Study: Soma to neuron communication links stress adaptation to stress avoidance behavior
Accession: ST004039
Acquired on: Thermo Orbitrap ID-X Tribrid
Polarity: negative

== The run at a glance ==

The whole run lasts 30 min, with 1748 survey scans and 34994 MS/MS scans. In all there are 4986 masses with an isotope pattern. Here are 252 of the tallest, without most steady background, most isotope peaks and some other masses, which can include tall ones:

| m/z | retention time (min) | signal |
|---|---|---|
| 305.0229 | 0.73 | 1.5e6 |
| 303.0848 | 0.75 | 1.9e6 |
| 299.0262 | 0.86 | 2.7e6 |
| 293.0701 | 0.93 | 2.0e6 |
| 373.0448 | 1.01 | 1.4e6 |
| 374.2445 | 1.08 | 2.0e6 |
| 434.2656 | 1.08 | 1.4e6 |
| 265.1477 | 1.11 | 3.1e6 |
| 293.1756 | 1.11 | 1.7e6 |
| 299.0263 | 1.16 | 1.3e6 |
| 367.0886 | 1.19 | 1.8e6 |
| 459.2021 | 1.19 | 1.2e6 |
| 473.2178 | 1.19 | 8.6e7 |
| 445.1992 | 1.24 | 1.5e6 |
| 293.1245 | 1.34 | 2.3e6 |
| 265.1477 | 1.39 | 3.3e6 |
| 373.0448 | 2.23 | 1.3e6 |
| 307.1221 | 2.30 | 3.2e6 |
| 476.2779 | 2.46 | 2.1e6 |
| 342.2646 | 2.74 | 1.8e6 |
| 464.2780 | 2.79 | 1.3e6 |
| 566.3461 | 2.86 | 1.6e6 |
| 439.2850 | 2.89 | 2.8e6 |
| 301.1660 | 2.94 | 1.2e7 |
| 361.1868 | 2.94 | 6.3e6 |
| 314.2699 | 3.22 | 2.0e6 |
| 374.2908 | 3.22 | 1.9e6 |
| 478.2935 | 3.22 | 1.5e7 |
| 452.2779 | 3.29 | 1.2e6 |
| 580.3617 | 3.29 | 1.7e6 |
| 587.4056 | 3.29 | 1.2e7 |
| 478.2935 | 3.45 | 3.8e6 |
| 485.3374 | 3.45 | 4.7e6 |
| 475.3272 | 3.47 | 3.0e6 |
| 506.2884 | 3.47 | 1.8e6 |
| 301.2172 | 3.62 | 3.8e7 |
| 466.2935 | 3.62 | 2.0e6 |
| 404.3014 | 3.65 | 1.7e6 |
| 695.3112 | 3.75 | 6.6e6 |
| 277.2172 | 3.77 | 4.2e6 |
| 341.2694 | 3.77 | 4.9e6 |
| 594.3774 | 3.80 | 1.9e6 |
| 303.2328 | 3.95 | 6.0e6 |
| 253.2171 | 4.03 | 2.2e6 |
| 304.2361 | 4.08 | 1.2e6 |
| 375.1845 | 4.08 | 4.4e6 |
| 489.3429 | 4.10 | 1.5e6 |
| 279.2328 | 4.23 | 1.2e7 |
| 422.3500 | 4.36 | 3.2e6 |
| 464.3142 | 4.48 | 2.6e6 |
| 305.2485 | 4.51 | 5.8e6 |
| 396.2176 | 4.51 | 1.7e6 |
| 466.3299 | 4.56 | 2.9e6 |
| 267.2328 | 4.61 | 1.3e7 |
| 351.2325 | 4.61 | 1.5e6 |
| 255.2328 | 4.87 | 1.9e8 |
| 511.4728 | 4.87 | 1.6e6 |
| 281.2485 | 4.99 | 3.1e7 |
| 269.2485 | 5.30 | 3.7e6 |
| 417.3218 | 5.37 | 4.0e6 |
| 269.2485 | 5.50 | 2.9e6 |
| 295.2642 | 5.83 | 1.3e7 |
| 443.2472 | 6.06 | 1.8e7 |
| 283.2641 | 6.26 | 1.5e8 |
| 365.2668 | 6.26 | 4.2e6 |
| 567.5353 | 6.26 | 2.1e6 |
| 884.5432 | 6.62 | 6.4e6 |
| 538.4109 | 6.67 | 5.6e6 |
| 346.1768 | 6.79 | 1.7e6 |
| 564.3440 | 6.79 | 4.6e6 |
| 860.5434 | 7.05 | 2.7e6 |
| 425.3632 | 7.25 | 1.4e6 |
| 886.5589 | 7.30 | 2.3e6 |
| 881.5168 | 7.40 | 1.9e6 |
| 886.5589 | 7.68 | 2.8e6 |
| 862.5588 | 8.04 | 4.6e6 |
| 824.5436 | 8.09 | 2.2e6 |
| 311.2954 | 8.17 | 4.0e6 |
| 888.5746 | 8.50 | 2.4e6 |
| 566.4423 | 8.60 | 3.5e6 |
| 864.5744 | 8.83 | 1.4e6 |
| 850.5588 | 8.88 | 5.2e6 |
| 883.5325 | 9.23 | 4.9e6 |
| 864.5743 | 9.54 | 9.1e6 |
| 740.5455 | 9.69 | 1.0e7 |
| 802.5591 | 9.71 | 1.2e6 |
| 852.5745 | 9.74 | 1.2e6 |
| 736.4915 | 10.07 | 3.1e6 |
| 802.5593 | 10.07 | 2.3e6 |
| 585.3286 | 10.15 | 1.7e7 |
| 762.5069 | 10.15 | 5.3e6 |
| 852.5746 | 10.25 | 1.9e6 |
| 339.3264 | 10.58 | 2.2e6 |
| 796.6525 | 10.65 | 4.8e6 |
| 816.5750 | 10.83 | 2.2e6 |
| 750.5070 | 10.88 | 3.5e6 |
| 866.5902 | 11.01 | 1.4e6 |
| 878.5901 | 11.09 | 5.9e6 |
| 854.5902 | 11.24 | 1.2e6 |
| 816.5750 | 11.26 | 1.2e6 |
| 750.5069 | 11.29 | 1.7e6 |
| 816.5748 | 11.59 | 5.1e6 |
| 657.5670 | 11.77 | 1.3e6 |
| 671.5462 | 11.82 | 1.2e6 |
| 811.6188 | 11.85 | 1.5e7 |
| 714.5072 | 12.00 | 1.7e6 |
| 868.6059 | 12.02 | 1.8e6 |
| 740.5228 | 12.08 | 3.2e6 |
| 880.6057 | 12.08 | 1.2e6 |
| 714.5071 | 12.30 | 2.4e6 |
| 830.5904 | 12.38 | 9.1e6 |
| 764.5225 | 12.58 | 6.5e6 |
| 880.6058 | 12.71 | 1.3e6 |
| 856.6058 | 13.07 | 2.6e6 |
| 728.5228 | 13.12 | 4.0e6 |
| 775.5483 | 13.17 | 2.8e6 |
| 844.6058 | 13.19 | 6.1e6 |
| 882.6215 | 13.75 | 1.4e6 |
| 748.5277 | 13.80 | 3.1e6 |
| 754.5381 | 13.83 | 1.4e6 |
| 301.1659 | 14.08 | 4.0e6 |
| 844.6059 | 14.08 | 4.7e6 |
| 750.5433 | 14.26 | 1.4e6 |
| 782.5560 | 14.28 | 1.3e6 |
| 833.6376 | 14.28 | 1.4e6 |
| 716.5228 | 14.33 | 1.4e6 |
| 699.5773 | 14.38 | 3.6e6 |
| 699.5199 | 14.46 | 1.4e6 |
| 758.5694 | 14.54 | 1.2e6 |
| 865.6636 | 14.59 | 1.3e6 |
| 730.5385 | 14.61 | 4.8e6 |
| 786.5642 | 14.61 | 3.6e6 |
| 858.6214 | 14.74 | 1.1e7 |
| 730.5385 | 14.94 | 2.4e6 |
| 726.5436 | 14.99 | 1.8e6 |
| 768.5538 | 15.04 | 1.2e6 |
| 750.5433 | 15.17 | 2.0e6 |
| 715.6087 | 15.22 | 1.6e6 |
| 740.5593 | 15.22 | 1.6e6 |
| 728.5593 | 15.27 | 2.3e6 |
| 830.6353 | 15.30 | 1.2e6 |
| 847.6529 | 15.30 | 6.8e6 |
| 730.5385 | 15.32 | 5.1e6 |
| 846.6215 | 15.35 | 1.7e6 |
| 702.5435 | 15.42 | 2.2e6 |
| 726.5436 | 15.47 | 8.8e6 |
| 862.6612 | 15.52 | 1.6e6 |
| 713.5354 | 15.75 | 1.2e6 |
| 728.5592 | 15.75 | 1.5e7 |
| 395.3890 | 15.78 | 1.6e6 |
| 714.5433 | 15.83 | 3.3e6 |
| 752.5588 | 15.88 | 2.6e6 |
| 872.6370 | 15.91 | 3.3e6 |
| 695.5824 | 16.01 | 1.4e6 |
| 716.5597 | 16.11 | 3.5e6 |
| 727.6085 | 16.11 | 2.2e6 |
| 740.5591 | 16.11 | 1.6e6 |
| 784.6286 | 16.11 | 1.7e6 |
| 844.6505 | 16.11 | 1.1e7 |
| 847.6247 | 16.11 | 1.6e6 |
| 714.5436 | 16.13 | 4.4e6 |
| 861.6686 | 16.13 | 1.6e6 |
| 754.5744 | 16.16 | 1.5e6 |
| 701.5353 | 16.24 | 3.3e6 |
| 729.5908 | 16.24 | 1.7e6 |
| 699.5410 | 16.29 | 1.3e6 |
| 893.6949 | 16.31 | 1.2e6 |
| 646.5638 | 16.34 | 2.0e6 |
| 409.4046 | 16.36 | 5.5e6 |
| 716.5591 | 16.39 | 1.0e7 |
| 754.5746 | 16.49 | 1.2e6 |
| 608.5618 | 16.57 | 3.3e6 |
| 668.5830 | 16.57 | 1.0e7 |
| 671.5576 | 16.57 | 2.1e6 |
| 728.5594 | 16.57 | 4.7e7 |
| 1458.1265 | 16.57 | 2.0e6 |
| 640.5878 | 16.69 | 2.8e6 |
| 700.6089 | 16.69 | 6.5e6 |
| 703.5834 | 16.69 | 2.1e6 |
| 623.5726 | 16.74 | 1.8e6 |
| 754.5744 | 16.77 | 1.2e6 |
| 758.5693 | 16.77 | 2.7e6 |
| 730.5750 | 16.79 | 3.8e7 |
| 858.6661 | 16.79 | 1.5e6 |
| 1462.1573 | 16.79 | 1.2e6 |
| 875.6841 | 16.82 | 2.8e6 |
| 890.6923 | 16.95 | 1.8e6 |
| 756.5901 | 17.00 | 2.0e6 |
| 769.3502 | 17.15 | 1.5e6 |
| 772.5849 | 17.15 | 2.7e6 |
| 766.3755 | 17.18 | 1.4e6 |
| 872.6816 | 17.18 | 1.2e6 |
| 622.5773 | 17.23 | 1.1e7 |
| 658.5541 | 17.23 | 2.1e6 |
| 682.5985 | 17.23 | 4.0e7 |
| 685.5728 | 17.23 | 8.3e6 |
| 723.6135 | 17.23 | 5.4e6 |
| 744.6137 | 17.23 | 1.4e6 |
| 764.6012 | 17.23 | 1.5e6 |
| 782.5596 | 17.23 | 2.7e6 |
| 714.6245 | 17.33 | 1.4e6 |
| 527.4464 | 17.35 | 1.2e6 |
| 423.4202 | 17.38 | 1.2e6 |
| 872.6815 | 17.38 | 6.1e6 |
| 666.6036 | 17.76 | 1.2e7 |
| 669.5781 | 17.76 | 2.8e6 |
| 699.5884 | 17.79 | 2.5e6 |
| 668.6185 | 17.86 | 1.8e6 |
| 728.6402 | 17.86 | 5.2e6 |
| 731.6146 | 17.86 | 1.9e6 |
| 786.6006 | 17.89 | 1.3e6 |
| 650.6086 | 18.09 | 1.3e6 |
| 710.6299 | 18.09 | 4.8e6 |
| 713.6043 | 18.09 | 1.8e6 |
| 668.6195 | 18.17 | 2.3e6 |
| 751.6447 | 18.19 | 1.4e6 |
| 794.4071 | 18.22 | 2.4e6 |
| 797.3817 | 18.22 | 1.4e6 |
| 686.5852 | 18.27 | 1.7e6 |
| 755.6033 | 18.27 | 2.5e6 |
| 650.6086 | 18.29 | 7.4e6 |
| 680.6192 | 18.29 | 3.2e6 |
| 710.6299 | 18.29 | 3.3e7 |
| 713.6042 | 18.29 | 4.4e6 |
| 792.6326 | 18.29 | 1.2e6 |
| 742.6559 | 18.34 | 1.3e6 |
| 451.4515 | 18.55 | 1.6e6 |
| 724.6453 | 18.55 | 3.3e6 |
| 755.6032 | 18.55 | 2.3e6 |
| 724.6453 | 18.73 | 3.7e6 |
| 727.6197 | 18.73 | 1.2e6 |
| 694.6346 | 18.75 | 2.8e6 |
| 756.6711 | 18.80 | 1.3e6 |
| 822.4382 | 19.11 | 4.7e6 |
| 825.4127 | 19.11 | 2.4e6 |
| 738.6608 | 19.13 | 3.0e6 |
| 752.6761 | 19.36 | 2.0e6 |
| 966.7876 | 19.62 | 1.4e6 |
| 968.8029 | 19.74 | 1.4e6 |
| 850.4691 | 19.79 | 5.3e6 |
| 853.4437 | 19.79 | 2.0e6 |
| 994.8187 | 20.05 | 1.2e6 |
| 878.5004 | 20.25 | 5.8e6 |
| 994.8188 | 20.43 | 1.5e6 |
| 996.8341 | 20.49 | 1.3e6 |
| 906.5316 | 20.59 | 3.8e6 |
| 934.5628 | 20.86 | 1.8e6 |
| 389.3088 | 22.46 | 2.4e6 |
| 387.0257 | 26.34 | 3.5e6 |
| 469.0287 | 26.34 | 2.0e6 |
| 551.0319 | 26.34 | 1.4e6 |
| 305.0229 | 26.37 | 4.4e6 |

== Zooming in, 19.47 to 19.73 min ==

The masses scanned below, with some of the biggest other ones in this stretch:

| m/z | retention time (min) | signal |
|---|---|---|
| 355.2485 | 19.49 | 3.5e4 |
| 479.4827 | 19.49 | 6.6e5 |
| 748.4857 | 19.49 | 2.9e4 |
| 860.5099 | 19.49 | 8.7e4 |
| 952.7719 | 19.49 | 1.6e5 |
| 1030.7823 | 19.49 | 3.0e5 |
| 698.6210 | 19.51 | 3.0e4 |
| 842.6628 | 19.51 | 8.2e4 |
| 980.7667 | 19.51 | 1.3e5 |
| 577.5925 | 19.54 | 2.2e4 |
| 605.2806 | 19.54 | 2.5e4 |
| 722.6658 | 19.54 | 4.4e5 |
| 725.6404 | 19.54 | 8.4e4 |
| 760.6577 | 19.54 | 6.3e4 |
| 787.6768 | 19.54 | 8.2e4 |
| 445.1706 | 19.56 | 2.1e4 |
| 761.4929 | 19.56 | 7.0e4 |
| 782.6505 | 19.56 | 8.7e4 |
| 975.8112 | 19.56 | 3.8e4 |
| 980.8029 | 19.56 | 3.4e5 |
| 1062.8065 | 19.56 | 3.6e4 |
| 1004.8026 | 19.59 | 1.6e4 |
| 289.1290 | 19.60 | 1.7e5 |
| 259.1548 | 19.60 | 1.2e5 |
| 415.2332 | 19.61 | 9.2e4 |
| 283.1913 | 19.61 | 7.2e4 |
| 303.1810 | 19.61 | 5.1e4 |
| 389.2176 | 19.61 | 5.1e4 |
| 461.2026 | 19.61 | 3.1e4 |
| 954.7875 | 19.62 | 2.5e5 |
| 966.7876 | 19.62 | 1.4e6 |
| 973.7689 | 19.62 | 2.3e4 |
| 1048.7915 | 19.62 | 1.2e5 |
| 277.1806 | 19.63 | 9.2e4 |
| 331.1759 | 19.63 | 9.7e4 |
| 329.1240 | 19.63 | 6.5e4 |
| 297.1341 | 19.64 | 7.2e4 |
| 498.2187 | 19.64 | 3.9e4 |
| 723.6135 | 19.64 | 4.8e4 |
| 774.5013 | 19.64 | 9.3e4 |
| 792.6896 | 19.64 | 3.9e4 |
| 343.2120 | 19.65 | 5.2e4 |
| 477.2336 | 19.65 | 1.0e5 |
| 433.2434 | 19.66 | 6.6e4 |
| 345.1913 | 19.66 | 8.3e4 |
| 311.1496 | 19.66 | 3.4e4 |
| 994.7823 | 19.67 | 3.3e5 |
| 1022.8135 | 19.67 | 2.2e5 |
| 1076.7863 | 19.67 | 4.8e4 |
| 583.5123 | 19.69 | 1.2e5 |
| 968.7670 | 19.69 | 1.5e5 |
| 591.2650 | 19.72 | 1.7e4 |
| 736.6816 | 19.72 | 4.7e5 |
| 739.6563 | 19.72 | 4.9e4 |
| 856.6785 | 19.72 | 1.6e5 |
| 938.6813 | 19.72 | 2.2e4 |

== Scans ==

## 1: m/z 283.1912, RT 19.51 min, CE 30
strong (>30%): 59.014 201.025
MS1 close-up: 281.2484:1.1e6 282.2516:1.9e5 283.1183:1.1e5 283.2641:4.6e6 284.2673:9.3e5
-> Best ion formula, uncertain: C16H27O4-. The spectrum may be mixed.

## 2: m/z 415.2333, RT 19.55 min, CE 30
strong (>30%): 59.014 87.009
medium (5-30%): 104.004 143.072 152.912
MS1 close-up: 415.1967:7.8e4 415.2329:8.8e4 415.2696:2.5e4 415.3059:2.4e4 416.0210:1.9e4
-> Ion formula C21H35O8-; adduct and structure open.

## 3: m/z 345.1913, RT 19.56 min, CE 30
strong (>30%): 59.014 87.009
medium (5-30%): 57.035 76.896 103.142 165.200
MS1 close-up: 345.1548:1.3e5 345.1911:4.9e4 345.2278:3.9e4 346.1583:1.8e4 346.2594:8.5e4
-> Ion formula C17H29O7-; adduct and structure open.

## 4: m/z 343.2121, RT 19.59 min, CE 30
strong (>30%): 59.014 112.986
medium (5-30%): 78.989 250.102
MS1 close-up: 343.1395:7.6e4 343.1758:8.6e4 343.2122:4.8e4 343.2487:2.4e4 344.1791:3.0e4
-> Ion formula C18H31O6-; adduct and structure open.

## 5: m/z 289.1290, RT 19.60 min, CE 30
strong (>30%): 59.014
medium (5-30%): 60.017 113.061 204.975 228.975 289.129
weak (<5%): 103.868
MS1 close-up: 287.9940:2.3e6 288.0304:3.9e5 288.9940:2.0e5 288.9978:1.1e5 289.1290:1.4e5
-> Ion formula C13H21O7-; adduct and structure open. Another ion of the same compound would help confirm this.

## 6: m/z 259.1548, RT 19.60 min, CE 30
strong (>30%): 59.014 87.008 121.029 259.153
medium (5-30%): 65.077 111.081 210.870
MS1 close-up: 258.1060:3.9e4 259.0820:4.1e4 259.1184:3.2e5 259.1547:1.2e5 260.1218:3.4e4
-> Ion formula C13H23O5-; adduct and structure open.

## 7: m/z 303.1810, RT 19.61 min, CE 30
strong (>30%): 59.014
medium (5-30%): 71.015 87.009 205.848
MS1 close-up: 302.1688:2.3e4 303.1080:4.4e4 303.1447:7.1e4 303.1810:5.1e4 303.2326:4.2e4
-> Ion formula C15H27O6-; adduct and structure open.

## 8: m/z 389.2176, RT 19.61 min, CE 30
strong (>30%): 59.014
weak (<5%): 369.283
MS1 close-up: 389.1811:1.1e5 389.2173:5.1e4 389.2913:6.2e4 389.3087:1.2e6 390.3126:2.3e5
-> Ion formula C19H33O8-; adduct and structure open.

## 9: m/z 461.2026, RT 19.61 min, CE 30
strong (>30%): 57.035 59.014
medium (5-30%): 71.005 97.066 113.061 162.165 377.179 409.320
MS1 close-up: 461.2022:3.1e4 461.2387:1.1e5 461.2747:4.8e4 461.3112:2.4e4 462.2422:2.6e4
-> Best ion formula, uncertain: C21H33O11-. The spectrum may be mixed.

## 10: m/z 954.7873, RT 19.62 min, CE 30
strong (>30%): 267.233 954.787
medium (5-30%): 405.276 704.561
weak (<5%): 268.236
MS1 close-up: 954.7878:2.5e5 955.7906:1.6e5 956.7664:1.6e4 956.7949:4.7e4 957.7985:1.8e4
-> Best ion formula, uncertain: C56H109NO8P-.

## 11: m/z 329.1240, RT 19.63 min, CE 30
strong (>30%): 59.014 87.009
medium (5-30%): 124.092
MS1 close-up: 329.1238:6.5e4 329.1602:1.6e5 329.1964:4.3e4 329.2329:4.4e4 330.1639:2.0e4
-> Ion formula C15H21O8-; adduct and structure open.

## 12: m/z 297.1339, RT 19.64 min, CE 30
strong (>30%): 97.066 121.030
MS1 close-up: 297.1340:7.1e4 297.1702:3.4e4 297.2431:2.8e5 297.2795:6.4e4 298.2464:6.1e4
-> Ion formula C15H21O6-; adduct and structure open.

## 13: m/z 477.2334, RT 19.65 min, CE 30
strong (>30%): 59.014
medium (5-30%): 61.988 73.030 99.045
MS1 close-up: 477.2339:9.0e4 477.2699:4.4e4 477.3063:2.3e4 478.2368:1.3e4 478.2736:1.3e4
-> Best ion formula, uncertain: C22H37O11-.

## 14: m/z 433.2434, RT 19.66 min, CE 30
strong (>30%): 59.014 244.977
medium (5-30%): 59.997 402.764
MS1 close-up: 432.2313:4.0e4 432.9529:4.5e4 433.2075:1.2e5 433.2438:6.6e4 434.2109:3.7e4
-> Best ion formula, uncertain: C21H37O9-. Another ion of the same compound would help confirm this. Much of the strong signal is not assigned to this ion. The spectrum may be mixed.

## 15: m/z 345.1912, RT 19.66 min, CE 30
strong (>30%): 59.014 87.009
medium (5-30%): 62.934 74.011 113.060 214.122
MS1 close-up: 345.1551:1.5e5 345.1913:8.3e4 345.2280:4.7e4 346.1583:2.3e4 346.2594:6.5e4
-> Ion formula C17H29O7-; adduct and structure open.

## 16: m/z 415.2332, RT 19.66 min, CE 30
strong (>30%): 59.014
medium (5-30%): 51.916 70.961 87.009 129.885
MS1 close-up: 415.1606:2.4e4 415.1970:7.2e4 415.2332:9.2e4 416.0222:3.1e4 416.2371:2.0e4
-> Ion formula C21H35O8-; adduct and structure open.

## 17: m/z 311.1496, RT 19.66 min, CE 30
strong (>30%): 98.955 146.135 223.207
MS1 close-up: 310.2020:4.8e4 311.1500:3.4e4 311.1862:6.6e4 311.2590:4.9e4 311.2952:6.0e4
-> Best ion formula, uncertain: C16H23O6-. Another ion of the same compound would help confirm this. The spectrum may be mixed.

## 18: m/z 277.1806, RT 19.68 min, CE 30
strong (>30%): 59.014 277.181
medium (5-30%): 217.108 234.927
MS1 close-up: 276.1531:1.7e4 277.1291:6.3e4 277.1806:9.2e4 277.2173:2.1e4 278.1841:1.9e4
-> Best ion formula, uncertain: C17H25O3-. The spectrum may be mixed.

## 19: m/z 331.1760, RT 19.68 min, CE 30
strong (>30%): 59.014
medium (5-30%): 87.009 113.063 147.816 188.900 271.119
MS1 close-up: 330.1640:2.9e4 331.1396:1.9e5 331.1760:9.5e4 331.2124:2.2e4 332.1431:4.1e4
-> Ion formula C16H27O7-; adduct and structure open.

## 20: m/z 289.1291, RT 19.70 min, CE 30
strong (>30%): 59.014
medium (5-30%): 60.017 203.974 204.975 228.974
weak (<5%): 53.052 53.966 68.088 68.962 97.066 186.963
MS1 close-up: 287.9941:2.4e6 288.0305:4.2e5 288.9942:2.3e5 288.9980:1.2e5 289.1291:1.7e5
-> Ion formula C13H21O7-; adduct and structure open. Another ion of the same compound would help confirm this.

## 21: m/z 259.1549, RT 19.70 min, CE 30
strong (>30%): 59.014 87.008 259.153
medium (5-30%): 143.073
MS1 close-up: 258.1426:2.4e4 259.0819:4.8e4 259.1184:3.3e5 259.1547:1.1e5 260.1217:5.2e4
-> Ion formula C13H23O5-; adduct and structure open.

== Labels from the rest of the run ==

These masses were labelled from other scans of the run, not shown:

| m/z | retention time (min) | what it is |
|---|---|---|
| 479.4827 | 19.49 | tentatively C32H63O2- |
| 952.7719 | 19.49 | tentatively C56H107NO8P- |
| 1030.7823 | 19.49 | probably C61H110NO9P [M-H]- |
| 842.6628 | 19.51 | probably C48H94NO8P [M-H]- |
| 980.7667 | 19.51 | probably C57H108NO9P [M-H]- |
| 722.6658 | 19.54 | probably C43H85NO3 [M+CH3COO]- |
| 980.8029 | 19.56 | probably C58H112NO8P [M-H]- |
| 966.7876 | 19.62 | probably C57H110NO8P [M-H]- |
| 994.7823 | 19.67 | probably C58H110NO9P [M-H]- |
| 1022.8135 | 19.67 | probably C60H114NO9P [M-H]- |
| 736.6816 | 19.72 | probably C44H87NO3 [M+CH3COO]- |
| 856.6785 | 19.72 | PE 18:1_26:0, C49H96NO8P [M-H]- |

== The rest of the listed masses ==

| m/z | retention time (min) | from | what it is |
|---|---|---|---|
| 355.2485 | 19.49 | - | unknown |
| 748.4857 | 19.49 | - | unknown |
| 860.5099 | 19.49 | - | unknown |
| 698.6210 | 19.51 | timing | probably [M+Cl]- of the molecule that gives 722.6658 (C43H85NO3) |
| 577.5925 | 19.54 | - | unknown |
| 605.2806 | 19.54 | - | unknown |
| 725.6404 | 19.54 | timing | probably [M+NO3]- of the molecule that gives 722.6658 (C43H85NO3) |
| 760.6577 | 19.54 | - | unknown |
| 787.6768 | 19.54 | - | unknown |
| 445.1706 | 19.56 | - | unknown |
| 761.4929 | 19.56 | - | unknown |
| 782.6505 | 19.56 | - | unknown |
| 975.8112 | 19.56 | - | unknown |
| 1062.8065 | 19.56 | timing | probably [M-H+CH3COONa]- of the molecule that gives 980.8029 (C58H112NO8P) |
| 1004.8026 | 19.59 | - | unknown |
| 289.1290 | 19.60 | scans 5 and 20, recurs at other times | probably C13H21O7- (perhaps background, or a peak's tail) |
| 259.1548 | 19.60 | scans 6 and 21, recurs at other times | C13H23O5- (perhaps background, or a peak's tail) |
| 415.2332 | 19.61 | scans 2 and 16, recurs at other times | C21H35O8- (perhaps background, or a peak's tail) |
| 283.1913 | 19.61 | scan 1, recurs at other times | tentatively C16H27O4- (the spectrum may be mixed) (perhaps background, or a peak's tail) |
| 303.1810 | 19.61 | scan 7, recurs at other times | C15H27O6- (perhaps background, or a peak's tail) |
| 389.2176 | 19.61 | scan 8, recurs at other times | C19H33O8- (perhaps background, or a peak's tail) |
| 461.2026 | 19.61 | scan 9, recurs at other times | tentatively C21H33O11- (the spectrum may be mixed) (perhaps background, or a peak's tail) |
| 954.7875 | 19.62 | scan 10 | tentatively C56H109NO8P- |
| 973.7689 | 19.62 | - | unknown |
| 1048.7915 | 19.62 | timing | probably [M-H+CH3COONa]- of the molecule that gives 966.7876 (C57H110NO8P) |
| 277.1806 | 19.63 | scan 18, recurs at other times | tentatively C17H25O3- (the spectrum may be mixed) (perhaps background, or a peak's tail) |
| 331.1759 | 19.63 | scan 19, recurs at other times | C16H27O7- (perhaps background, or a peak's tail) |
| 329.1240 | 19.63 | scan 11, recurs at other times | C15H21O8- (perhaps background, or a peak's tail) |
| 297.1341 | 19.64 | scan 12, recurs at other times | C15H21O6- (perhaps background, or a peak's tail) |
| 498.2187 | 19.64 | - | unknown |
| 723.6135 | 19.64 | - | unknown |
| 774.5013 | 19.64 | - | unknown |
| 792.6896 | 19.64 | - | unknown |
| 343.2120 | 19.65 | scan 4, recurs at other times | C18H31O6- (perhaps background, or a peak's tail) |
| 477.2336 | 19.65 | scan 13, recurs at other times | tentatively C22H37O11- (perhaps background, or a peak's tail) |
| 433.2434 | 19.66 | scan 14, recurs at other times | tentatively C21H37O9- (the spectrum may be mixed) (perhaps background, or a peak's tail) |
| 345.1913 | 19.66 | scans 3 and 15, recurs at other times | C17H29O7- (perhaps background, or a peak's tail) |
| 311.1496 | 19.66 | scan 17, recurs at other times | tentatively C16H23O6- (the spectrum may be mixed) (perhaps background, or a peak's tail) |
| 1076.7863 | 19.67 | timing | probably [M-H+CH3COONa]- of the molecule that gives 994.7823 (C58H110NO9P) |
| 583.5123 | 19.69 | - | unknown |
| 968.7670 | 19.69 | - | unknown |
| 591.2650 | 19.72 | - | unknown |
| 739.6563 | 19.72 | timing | probably [M+NO3]- of the molecule that gives 736.6816 (C44H87NO3) |
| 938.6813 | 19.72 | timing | probably [M-H+CH3COONa]- of the molecule that gives 856.6785 (PE 18:1_26:0) |

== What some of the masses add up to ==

- At 19.54 min, 3 masses probably come from one molecule, C43H85NO3: 722.6658 [M+CH3COO]-, 698.6210 [M+Cl]- and 725.6404 [M+NO3]-.
- At 19.56 min, 2 masses probably come from one molecule, C58H112NO8P: 980.8029 [M-H]- and 1062.8065 [M-H+CH3COONa]-.
- At 19.62 min, 2 masses probably come from one molecule, C57H110NO8P: 966.7876 [M-H]- and 1048.7915 [M-H+CH3COONa]-.
- At 19.67 min, 2 masses probably come from one molecule, C58H110NO9P: 994.7823 [M-H]- and 1076.7863 [M-H+CH3COONa]-.
- At 19.72 min, 2 masses probably come from one molecule, PE 18:1_26:0 (C49H96NO8P): 856.6785 [M-H]- and 938.6813 [M-H+CH3COONa]-.
- At 19.72 min, 2 masses probably come from one molecule, C44H87NO3: 736.6816 [M+CH3COO]- and 739.6563 [M+NO3]-.